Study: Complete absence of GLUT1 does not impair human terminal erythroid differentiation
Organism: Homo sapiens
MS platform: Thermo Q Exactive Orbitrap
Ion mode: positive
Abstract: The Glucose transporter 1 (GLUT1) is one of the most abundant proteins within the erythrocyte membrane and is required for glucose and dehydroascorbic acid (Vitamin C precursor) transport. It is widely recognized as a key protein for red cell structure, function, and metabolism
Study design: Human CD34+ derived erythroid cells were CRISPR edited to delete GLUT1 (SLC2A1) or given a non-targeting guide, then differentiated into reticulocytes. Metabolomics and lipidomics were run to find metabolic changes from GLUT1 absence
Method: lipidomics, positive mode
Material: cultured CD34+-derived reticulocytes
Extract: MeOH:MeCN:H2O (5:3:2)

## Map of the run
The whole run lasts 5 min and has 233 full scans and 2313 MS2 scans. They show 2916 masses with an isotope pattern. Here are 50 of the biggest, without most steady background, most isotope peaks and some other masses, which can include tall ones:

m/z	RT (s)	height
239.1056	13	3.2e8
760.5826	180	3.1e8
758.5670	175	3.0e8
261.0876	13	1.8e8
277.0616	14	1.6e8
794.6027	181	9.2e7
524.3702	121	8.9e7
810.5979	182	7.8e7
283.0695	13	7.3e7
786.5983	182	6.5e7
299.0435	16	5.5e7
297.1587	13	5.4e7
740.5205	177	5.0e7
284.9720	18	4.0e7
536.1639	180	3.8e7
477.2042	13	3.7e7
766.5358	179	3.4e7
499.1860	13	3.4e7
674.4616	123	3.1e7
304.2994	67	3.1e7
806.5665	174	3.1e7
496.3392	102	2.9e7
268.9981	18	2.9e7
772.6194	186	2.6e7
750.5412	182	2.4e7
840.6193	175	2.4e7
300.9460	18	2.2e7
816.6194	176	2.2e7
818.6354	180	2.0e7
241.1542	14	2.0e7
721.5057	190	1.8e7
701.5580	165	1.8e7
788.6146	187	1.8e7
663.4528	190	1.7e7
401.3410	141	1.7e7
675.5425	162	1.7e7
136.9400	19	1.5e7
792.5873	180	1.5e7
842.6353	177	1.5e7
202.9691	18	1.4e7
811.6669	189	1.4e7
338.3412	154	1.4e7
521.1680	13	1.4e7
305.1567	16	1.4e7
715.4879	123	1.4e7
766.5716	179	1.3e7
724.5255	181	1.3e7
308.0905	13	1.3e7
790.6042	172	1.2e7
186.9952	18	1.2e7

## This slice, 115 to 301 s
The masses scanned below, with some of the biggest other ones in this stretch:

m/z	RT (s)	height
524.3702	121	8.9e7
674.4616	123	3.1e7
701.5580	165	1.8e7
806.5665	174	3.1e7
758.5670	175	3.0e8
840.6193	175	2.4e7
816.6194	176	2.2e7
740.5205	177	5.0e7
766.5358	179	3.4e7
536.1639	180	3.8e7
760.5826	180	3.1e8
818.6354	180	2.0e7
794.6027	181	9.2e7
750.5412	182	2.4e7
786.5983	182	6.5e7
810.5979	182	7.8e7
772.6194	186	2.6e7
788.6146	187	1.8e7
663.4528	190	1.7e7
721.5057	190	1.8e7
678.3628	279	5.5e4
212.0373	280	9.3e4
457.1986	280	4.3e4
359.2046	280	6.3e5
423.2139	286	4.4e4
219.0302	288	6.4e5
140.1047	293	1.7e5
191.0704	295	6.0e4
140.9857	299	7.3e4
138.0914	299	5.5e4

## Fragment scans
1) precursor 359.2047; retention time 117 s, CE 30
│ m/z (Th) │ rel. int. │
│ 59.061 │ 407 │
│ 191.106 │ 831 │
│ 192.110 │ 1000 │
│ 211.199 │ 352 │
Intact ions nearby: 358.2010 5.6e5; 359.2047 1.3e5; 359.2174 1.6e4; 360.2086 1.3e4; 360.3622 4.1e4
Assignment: The ion is C21H28NO4+. The selected precursor is its M+1 isotope peak.

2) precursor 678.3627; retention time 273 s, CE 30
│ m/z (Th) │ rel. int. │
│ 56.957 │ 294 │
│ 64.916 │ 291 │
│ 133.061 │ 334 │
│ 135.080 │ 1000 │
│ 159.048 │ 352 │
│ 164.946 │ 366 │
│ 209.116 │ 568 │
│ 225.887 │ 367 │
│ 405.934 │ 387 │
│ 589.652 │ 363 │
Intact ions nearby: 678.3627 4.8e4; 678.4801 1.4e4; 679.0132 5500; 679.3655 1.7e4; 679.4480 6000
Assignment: The ion is C39H52NO9+. This scan alone may not settle the call. Some main peaks are unassigned, so the spectrum may be mixed.

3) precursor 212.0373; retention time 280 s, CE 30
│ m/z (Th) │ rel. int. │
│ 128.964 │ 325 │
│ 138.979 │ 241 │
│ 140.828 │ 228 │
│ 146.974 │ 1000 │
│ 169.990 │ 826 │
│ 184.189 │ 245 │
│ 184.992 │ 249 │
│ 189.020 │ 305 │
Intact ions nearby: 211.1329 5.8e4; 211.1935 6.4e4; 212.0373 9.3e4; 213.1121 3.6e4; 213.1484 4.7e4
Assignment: Likely iron adduct ion: FeC8H14NO2+. (p = 0.59) The spectrum may be mixed.

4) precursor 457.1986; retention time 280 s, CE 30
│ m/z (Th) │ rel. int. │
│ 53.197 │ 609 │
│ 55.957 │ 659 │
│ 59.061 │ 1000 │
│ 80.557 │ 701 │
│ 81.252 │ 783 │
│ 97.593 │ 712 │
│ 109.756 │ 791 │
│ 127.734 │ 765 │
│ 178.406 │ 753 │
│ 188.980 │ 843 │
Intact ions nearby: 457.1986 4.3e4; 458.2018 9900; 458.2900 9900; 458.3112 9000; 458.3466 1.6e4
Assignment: The ion is C24H34KO6+. This ion alone may not settle the call. Some main peaks are unassigned, so the spectrum may be mixed.

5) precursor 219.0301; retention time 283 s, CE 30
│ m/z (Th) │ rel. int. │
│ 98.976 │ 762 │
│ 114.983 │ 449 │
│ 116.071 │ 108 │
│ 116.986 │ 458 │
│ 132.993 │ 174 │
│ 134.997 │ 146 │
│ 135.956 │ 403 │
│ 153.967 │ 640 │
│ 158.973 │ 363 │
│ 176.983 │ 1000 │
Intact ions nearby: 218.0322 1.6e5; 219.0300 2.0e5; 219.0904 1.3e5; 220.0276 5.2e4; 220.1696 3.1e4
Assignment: Reads as inorganic or metal-containing ion. (p = 0.80) The spectrum may be mixed.

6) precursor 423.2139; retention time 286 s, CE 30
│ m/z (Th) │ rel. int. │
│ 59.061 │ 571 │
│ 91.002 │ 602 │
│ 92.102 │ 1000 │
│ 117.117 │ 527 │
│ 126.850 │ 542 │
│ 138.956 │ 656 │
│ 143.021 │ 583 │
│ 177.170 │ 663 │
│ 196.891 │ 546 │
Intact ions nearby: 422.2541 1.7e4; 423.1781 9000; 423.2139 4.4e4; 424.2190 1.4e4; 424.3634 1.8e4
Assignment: The ion is C24H32NaO5+. This ion alone may not settle the call. Some main peaks are unassigned, so the spectrum may be mixed.

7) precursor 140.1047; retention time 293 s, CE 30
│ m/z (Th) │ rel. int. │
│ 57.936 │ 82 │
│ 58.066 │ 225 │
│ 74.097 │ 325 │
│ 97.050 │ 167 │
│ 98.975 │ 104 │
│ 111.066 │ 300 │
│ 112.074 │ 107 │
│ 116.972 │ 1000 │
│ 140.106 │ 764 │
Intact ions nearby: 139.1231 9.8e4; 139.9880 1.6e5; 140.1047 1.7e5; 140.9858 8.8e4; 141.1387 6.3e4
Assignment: No confident match or formula. The spectrum may be mixed.

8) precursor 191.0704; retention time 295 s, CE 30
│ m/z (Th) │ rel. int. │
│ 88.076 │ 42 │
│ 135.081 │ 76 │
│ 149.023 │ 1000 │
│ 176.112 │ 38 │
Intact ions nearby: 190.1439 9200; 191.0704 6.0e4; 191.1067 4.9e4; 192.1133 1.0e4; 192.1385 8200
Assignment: Tentative composition C11H11O3+. (p = 0.54) The spectrum may be mixed.
Annotated peaks:
- 149.023: C8H5O3+ loss of C3H6
- 135.081: C9H11O+ loss of C2O2

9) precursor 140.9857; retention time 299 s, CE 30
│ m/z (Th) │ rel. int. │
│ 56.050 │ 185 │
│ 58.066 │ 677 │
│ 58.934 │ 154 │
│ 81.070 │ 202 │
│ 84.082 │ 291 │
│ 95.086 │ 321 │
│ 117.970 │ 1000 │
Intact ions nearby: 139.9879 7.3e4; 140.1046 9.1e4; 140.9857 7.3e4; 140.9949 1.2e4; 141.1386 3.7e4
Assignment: No annotation. The spectrum may be mixed.

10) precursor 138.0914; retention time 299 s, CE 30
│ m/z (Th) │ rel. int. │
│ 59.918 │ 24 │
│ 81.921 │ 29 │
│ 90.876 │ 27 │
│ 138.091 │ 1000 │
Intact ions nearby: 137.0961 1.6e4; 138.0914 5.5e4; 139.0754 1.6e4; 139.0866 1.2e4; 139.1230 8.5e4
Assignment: Tentative composition C8H12NO+.

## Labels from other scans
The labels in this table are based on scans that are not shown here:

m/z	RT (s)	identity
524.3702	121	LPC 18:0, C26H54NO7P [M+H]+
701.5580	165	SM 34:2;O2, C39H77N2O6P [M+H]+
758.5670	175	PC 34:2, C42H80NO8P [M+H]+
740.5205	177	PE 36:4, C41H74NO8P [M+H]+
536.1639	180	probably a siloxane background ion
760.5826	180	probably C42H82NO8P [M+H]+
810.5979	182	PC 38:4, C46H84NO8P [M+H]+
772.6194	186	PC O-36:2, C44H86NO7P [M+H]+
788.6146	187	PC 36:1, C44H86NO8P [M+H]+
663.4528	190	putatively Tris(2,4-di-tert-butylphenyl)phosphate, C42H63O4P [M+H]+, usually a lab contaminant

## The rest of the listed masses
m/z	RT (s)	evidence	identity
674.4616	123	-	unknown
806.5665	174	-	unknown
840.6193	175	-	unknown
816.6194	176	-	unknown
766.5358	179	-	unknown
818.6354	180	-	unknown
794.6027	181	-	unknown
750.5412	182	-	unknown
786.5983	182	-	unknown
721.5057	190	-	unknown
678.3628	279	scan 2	probably C39H52NO9+ (the spectrum may be mixed)
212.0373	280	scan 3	probably an iron adduct ion
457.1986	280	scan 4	probably C24H34KO6+ (the spectrum may be mixed)
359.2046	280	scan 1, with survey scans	probably an isotope peak of 358.2011
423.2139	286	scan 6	probably C24H32NaO5+ (the spectrum may be mixed)
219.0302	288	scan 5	probably an inorganic or metal-containing ion
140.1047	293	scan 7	unknown
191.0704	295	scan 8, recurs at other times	tentatively C11H11O3+ (the spectrum may be mixed) (perhaps background, or a peak's tail)
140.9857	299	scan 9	unknown
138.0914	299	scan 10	tentatively C8H12NO+